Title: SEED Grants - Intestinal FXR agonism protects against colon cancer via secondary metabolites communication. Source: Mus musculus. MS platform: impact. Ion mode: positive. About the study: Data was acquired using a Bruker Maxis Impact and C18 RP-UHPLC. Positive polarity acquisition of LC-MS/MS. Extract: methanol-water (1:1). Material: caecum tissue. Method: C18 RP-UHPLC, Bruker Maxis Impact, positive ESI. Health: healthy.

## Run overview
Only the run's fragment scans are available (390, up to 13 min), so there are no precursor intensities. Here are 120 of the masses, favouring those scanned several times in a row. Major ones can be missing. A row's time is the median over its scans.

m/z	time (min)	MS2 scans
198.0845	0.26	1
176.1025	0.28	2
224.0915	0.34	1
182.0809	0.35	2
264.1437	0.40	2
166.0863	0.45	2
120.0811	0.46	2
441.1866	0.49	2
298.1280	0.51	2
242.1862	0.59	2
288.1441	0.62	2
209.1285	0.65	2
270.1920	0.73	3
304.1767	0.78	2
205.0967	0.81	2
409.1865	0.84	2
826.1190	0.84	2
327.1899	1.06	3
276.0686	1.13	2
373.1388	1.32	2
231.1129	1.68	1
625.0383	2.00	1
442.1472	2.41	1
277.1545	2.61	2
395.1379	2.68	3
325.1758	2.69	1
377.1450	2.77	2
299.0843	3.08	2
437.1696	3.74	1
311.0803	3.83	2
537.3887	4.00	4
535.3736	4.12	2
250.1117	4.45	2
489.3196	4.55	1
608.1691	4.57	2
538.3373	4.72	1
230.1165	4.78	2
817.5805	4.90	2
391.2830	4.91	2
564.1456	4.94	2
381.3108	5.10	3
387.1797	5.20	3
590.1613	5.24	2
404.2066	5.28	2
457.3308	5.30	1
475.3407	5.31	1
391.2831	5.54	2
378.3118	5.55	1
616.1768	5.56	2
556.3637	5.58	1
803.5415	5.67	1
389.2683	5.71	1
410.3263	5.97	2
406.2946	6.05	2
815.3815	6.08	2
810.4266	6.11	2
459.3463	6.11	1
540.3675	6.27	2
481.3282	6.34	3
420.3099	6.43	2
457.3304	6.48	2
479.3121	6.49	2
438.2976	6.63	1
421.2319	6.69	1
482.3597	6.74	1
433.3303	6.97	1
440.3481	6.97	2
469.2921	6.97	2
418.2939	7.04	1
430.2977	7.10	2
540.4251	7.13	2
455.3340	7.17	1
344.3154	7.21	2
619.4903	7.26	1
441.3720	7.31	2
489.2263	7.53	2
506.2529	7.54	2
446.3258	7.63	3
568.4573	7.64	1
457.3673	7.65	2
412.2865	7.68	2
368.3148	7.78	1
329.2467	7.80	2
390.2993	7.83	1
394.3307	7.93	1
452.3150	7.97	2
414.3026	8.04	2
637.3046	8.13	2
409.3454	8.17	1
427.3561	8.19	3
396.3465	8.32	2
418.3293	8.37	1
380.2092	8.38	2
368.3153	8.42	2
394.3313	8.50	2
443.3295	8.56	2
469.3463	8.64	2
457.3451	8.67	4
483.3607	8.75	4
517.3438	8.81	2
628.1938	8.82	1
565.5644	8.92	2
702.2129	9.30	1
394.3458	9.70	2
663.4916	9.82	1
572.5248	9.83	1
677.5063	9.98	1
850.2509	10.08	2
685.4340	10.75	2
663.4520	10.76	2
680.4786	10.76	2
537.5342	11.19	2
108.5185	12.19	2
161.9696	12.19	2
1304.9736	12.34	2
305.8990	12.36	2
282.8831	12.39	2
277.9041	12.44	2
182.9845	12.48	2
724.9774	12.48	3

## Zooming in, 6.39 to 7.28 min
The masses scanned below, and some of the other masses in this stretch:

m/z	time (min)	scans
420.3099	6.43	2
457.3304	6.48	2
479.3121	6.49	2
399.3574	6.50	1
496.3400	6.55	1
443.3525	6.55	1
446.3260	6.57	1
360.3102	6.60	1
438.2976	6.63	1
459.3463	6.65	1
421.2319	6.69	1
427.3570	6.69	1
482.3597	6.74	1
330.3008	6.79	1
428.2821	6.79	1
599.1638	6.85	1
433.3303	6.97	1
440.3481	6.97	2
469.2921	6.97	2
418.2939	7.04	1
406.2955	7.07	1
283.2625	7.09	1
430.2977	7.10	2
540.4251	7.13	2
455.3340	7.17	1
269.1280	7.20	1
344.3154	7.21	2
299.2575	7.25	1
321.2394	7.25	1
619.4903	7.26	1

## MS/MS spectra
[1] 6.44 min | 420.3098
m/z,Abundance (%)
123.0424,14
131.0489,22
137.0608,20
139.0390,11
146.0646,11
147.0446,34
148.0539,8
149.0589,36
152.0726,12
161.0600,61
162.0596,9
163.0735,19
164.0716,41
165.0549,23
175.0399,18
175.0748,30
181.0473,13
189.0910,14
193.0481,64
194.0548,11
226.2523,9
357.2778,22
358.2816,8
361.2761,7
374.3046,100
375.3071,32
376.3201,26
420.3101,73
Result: Likely formula C25H41NO4 ([M+H]+, ion C25H42NO4+). (p = 0.95).
Chance of each structure for C25H41NO4 [M+H]+:
  CCCCCCCCCCCCCCCC1NC(C(=O)O)Cc2cc(O)c(O)cc21 (in silico): 0.16
  something else: 0.84
Peak formulas, by exact mass:
  m/z 420.3101 C25H42NO4+ (precursor)
  m/z 376.3201 C24H42NO2+ (CO2 lost)
  m/z 374.3046 C24H40NO2+ (CH2O2 lost)
  m/z 357.2778 C24H37O2+ (CH5NO2 lost)
  m/z 226.2523 C15H32N+
  m/z 189.0910 C12H13O2+
  m/z 175.0748 C11H11O2+
  m/z 175.0399 C10H7O3+
  m/z 165.0549 C9H9O3+
  m/z 161.0600 C10H9O2+
  m/z 149.0589 C9H9O2+
  m/z 147.0446 C9H7O2+
  m/z 139.0390 C7H7O3+
  m/z 131.0489 C9H7O+

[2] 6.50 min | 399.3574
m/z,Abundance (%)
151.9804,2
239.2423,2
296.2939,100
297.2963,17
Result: Likely pendecamaine, CCCCCCCCCCCCCCCC(=O)NCCC[N+](C)(C)CC(=O)[O-] or a close isomer (C23H46N2O3, [M+H]+). This scan alone may not settle the call. (p = 0.76).
Peak formulas, by exact mass:
  m/z 296.2939 C19H38NO+

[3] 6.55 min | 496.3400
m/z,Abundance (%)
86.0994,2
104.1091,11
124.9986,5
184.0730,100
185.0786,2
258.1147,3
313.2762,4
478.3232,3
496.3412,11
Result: Composition C24H51NO7P+; not identified further. (p = 0.98). Class: Glycerophospholipids. This scan alone may not settle the call.
Peak formulas, by exact mass:
  m/z 496.3412 C24H51NO7P+ (precursor)
  m/z 184.0730 C5H15NO4P+

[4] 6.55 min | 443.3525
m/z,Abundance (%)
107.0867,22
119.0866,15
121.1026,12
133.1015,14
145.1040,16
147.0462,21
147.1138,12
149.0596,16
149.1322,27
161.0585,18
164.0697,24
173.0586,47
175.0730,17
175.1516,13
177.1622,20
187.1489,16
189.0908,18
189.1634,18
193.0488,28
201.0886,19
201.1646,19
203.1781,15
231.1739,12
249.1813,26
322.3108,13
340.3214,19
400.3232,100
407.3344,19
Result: Best ion formula, uncertain: C29H47O3+. Some main peaks are unassigned, so the spectrum may be mixed.

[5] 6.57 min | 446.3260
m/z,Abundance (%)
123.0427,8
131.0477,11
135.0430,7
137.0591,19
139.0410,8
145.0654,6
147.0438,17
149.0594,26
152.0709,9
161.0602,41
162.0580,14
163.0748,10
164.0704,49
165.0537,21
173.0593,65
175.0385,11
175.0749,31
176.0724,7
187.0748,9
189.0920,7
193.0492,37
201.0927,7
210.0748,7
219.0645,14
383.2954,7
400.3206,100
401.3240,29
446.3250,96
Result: Composition C27H44NO4+; not identified further. (p = 0.97).
Peak formulas, by exact mass:
  m/z 446.3250 C27H44NO4+ (precursor)
  m/z 400.3206 C26H42NO2+ (CH2O2 lost)
  m/z 383.2954 C26H39O2+ (CH5NO2 lost)
  m/z 219.0645 C12H11O4+
  m/z 210.0748 C10H12NO4+
  m/z 193.0492 C10H9O4+
  m/z 189.0920 C12H13O2+
  m/z 187.0748 C12H11O2+
  m/z 175.0749 C11H11O2+
  m/z 175.0385 C10H7O3+
  m/z 173.0593 C11H9O2+
  m/z 165.0537 C9H9O3+
  m/z 164.0704 C9H10NO2+
  m/z 163.0748 C10H11O2+
  m/z 161.0602 C10H9O2+
  m/z 152.0709 C8H10NO2+
  m/z 149.0594 C9H9O2+
  m/z 147.0438 C9H7O2+
  m/z 145.0654 C10H9O+
  m/z 137.0591 C8H9O2+
  m/z 135.0430 C8H7O2+

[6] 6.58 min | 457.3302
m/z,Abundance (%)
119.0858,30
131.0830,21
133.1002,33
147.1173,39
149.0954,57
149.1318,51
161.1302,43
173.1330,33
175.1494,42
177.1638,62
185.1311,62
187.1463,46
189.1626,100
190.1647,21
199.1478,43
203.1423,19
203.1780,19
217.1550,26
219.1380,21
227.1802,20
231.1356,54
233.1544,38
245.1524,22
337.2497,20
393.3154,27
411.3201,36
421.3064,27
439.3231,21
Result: Likely formula C29H44O4 ([M+H]+, ion C29H45O4+). (p = 0.82).
Chance of each structure for C29H44O4 [M+H]+:
  30-Norhederagenin, C=C1CCC2(C(=O)O)CCC3(C)C(=CCC4C5(C)CCC(O)C(C)(CO)C5CCC43C)C2C1: 0.11
  CC(C)=CCCC1=C2C(CC3(C)C2CC(O)C2C4(C)CCC(O)C(C)C4CCC23C)OC1=O: 0.04
  something else: 0.85
Peak formulas, by exact mass:
  m/z 439.3231 C29H43O3+ (H2O lost)
  m/z 393.3154 C28H41O+ (CH2O2 + H2O lost)
  m/z 245.1524 C16H21O2+
  m/z 233.1544 C15H21O2+
  m/z 227.1802 C17H23+
  m/z 219.1380 C14H19O2+
  m/z 203.1423 C14H19O+
  m/z 199.1478 C15H19+
  m/z 189.1626 C14H21+
  m/z 177.1638 C13H21+
  m/z 173.1330 C13H17+
  m/z 149.1318 C11H17+
  m/z 149.0954 C10H13O+
  m/z 147.1173 C11H15+
  m/z 133.1002 C10H13+
  m/z 119.0858 C9H11+

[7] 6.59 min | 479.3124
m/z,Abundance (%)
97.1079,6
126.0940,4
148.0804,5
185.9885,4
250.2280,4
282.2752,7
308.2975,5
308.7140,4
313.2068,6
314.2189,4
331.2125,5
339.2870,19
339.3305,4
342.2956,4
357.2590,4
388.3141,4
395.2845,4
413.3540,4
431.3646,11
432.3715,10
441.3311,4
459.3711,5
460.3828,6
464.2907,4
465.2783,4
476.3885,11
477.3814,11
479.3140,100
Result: Appears at about the same time as scan 6, and the two masses fit one molecule, C29H44O4, as [M+H]+ there and [M+Na]+ here. The ion is then C29H44NaO4+.

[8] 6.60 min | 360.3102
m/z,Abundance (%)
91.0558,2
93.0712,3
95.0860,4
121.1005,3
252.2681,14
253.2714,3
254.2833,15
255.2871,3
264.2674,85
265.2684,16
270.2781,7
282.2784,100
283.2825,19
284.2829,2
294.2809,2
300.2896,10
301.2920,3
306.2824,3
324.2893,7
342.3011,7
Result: Tentatively the lipid Cer 20:0;O3 (C20H41NO4, [M+H]+). (p = 0.69).
Peak formulas, by exact mass:
  m/z 342.3011 C20H40NO3+ (H2O lost)
  m/z 324.2893 C20H38NO2+ (2 H2O lost)
  m/z 300.2896 C18H38NO2+ (C2H4O2 lost)
  m/z 282.2784 C18H36NO+ (C2H6O3 lost)
  m/z 270.2781 C17H36NO+ (C3H6O3 lost)
  m/z 264.2674 C18H34N+
  m/z 254.2833 C17H36N+
  m/z 252.2681 C17H34N+

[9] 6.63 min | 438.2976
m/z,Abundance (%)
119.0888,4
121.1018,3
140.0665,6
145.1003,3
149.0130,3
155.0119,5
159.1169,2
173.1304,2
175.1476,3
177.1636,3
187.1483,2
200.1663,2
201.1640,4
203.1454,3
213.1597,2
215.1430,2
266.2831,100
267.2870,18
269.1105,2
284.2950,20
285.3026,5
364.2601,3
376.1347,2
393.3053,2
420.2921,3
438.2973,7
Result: Level 3: C21H44NO6P | [M+H]+ | LPE O-16:1 or isomer. Double-bond position and branching are not determined.
Peak formulas, by exact mass:
  m/z 438.2973 C21H45NO6P+ (precursor)
  m/z 364.2601 C18H39NO4P+ (C3H6O2 lost)
  m/z 284.2950 C18H38NO+
  m/z 266.2831 C18H36N+

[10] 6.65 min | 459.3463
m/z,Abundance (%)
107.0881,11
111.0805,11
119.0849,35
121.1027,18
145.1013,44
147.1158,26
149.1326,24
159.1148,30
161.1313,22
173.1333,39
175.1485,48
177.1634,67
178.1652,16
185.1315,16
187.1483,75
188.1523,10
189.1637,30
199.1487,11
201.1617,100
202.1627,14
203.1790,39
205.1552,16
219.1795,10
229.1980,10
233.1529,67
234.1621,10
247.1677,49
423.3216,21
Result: Likely formula C29H46O4 ([M+H]+, ion C29H47O4+). (p = 0.98). Class: Prenol lipids.
Peak formulas, by exact mass:
  m/z 247.1677 C16H23O2+
  m/z 234.1621 C15H22O2+•
  m/z 233.1529 C15H21O2+
  m/z 203.1790 C15H23+
  m/z 199.1487 C15H19+
  m/z 189.1637 C14H21+
  m/z 187.1483 C14H19+
  m/z 185.1315 C14H17+
  m/z 177.1634 C13H21+
  m/z 175.1485 C13H19+
  m/z 173.1333 C13H17+
  m/z 149.1326 C11H17+
  m/z 147.1158 C11H15+
  m/z 145.1013 C11H13+
  m/z 119.0849 C9H11+
  m/z 111.0805 C7H11O+

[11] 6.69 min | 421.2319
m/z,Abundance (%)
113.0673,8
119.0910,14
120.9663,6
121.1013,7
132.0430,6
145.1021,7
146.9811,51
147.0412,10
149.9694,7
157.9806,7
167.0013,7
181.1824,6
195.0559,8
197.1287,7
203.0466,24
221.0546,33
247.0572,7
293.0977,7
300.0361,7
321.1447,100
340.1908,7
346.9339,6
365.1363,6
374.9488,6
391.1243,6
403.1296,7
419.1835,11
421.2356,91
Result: Small ions: 145.1021 C11H13+, 121.1013 C9H13+. Formula: undetermined. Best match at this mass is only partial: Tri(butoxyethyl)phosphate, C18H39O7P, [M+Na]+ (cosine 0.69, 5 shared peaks).

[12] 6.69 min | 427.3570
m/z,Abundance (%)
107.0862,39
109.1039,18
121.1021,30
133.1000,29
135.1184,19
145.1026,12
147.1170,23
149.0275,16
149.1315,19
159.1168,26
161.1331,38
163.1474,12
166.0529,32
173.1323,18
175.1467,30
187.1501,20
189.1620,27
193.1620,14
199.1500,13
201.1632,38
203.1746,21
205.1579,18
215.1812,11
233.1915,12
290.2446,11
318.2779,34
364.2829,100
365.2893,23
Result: Best ion formula, uncertain: C29H47O2+. This scan alone may not settle the call.

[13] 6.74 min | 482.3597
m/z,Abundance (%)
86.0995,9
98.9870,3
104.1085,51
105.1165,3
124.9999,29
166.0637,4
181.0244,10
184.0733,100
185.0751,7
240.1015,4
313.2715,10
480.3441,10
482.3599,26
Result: Likely the lipid LPC O-16:0 (C24H52NO6P, [M+H]+). This scan alone may not settle the call. (p = 0.85).
Peak formulas, by exact mass:
  m/z 482.3599 C24H53NO6P+ (precursor)
  m/z 184.0733 C5H15NO4P+
  m/z 124.9999 C2H6O4P+

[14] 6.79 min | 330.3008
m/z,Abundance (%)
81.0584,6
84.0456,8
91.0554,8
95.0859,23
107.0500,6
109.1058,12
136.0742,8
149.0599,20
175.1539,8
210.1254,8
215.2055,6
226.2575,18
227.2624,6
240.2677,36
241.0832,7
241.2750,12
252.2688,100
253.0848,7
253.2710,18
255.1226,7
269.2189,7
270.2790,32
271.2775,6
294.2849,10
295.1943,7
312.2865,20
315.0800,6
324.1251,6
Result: Composition C19H40NO3+; not identified further. This scan alone may not settle the call. (p = 0.98).
Peak formulas, by exact mass:
  m/z 270.2790 C17H36NO+ (C2H4O2 lost)
  m/z 252.2688 C17H34N+ (C2H6O3 lost)
  m/z 240.2677 C16H34N+ (C3H6O3 lost)
  m/z 107.0500 C7H7O+
  m/z 95.0859 C7H11+

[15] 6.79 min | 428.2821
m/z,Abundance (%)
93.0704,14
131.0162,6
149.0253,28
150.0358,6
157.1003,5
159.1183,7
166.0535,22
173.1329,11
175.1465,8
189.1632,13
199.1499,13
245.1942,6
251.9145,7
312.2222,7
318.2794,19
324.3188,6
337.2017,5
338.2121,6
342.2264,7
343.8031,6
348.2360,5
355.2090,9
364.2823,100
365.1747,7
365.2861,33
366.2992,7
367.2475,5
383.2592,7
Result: Best ion formula, uncertain: C23H42NO4S+. (p = 0.56).
Peak formulas, by exact mass:
  m/z 383.2592 C22H39O3S+ (CH3NO lost)
  m/z 366.2992 C22H40NO3+ (CH2OS lost)
  m/z 364.2823 C22H38NO3+ (CH4OS lost)
  m/z 348.2360 C21H34NOS+
  m/z 342.2264 C22H32NS+
  m/z 318.2794 C21H36NO+
  m/z 245.1942 C14H29OS+
  m/z 189.1632 C14H21+
  m/z 173.1329 C13H17+
  m/z 166.0535 C5H12NO3S+
  m/z 157.1003 C12H13+
  m/z 131.0162 C5H7O2S+
  m/z 93.0704 C7H9+

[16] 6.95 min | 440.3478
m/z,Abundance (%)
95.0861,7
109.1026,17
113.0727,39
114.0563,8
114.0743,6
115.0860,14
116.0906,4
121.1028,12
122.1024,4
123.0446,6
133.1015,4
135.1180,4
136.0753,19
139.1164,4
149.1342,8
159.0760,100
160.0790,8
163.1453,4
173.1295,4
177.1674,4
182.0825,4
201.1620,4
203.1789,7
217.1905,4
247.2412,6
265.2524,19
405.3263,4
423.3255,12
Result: Likely formula C24H45N3O4 ([M+H]+, ion C24H46N3O4+). This scan alone may not settle the call. (p = 0.75).
Peak formulas, by exact mass:
  m/z 265.2524 C18H33O+
  m/z 247.2412 C18H31+
  m/z 203.1789 C15H23+
  m/z 159.0760 C6H11N2O3+
  m/z 136.0753 C8H10NO+
  m/z 123.0446 C7H7O2+
  m/z 115.0860 C5H11N2O+
  m/z 95.0861 C7H11+

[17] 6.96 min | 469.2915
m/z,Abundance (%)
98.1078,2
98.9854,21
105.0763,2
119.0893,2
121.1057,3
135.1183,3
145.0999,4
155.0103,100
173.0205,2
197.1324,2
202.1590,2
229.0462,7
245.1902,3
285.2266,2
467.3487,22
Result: Likely formula C22H45O8P ([M+H]+, ion C22H46O8P+). This scan alone may not settle the call. (p = 0.71).
Peak formulas, by exact mass:
  m/z 229.0462 C6H14O7P+
  m/z 155.0103 C3H8O5P+

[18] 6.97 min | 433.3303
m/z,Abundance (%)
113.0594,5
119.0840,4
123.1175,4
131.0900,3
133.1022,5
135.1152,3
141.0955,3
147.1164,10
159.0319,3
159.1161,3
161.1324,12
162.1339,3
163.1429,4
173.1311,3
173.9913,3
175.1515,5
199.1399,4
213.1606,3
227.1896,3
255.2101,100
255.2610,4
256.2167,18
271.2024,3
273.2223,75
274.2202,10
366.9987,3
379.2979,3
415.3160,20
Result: Composition C27H45O4+; not identified further. This scan alone may not settle the call. (p = 0.95).
Chance of each structure for C27H44O4 [M+H]+:
  Barbourgenin, CC1C2C(CC3C4CCC5CC(O)CCC5(C)C4CCC32C)OC12CCC(CO)CO2: 0.07
  CC1COC2(OC3CC4C5CCC6CC(O)CCC6(C)C5CCC4(C)C3C2C)C(O)C1: 0.05
  CC1COC(C2(O)OC3CC4C5CCC6CC(O)CCC6(C)C5CCC4(C)C3C2C)C1: 0.04
  something else: 0.84
Peak formulas, by exact mass:
  m/z 273.2223 C19H29O+
  m/z 255.2101 C19H27+
  m/z 161.1324 C12H17+
  m/z 147.1164 C11H15+
  m/z 113.0594 C6H9O2+

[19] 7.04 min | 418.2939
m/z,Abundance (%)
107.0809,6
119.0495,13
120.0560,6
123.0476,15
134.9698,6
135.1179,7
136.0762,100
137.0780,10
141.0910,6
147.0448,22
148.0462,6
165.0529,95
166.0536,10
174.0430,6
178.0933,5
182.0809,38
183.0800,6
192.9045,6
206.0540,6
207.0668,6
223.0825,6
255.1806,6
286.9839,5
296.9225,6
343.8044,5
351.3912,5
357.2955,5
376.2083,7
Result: Likely the lipid FA 16:1 amide of tyrosine (C25H39NO4, [M+H]+). This scan alone may not settle the call. (p = 0.71).
Peak formulas, by exact mass:
  m/z 183.0800 C13H11O+
  m/z 182.0809 C9H12NO3+
  m/z 147.0448 C9H7O2+
  m/z 141.0910 C8H13O2+
  m/z 136.0762 C8H10NO+
  m/z 119.0495 C8H7O+

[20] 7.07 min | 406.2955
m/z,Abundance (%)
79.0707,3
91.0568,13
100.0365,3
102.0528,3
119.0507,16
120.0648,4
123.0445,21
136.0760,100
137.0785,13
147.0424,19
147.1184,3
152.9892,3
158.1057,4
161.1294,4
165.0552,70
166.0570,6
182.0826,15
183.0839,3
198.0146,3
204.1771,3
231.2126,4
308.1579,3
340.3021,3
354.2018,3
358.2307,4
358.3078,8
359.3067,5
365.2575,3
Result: [M+H]+ of C24H39NO4; a weak lead is Tyr-C15:0, CCCCCCCCCCCCCCC(=O)NC(Cc1ccc(O)cc1)C(=O)O or something close to it. This scan alone may not settle the call. (p = 0.63).
Chance of each structure for C24H39NO4 [M+H]+:
  Tyr-C15:0, CCCCCCCCCCCCCCC(=O)NC(Cc1ccc(O)cc1)C(=O)O: 0.30
  methyl 3-(4-hydroxyphenyl)-2-(tetradecanoylamino)propanoate, CCCCCCCCCCCCCC(=O)NC(Cc1ccc(O)cc1)C(=O)OC: 0.04
  something else: 0.66
Peak formulas, by exact mass:
  m/z 165.0552 C9H9O3+
  m/z 136.0760 C8H10NO+
  m/z 123.0445 C7H7O2+

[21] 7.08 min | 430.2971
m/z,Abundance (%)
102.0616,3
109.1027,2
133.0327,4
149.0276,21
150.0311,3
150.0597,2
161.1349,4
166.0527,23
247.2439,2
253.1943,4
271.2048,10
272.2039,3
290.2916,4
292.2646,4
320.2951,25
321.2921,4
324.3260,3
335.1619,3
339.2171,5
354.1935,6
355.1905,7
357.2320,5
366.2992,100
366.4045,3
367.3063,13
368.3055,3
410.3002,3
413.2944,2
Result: Likely formula C23H43NO4S ([M+H]+, ion C23H44NO4S+). (p = 0.92).
Peak formulas, by exact mass:
  m/z 366.2992 C22H40NO3+ (CH4OS lost)
  m/z 320.2951 C21H38NO+
  m/z 166.0527 C5H12NO3S+
  m/z 149.0276 C5H9O3S+

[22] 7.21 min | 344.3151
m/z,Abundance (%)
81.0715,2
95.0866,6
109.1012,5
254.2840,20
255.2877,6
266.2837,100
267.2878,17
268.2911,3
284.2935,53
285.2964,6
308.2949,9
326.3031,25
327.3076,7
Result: [M+H]+ of Cer 20:0;O2, C20H41NO3. (p = 0.93).
Peak formulas, by exact mass:
  m/z 308.2949 C20H38NO+ (2 H2O lost)
  m/z 284.2935 C18H38NO+ (C2H4O2 lost)
  m/z 266.2837 C18H36N+ (C2H6O3 lost)
  m/z 254.2840 C17H36N+ (C3H6O3 lost)
  m/z 109.1012 C8H13+

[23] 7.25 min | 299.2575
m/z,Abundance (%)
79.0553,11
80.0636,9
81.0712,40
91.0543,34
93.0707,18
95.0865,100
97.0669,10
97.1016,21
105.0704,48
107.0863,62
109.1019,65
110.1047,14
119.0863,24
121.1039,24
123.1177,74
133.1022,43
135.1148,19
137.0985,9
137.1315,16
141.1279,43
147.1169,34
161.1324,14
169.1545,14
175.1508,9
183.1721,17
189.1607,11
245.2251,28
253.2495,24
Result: Composition C18H35O3+; not identified further. (p = 1.00). Class: Fatty Acyls.
Peak formulas, by exact mass:
  m/z 245.2251 C18H29+ (3 H2O lost)
  m/z 161.1324 C12H17+
  m/z 147.1169 C11H15+
  m/z 141.1279 C9H17O+
  m/z 137.1315 C10H17+
  m/z 123.1177 C9H15+
  m/z 119.0863 C9H11+
  m/z 109.1019 C8H13+
  m/z 107.0863 C8H11+
  m/z 105.0704 C8H9+
  m/z 97.1016 C7H13+
  m/z 95.0865 C7H11+
  m/z 93.0707 C7H9+
  m/z 91.0543 C7H7+

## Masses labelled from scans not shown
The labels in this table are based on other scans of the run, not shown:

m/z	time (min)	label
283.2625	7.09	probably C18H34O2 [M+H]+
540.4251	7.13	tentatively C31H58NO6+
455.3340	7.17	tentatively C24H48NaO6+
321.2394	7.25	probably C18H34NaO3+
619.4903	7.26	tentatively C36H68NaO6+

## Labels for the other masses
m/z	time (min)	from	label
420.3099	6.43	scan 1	probably C25H41NO4 [M+H]+
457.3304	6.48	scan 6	probably C29H44O4 [M+H]+
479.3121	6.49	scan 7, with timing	probably [M+Na]+ of the molecule that gives 457.3304 (C29H44O4)
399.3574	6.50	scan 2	likely pendecamaine or an isomer, C23H46N2O3 [M+H]+, usually a lab contaminant
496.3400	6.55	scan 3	probably C24H51NO7P+
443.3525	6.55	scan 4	tentatively C29H47O3+ (the spectrum may be mixed)
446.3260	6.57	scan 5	C27H44NO4+
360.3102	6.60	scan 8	tentatively Cer 20:0;O3, C20H41NO4 [M+H]+
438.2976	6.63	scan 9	tentatively LPE O-16:1 or an isomer, C21H44NO6P [M+H]+
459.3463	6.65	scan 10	probably C29H46O4 [M+H]+
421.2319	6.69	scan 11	not assigned
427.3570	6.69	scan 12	tentatively C29H47O2+
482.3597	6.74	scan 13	likely LPC O-16:0, C24H52NO6P [M+H]+
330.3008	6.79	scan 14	probably C19H40NO3+
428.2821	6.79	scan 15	tentatively C23H42NO4S+
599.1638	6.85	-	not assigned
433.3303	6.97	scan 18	probably C27H45O4+
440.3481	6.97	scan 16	probably C24H45N3O4 [M+H]+
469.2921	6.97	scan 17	probably C22H45O8P [M+H]+
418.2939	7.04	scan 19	likely FA 16:1 amide of tyrosine, C25H39NO4 [M+H]+
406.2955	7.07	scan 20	tentatively Tyr-C15:0 or an isomer, C24H39NO4 [M+H]+
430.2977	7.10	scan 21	probably C23H43NO4S [M+H]+
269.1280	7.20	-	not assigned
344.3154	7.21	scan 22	Cer 20:0;O2, C20H41NO3 [M+H]+
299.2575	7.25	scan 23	C18H35O3+

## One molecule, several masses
- At 6.48 min, 2 masses probably come from one molecule, C29H44O4: 457.3304 [M+H]+ and 479.3121 [M+Na]+.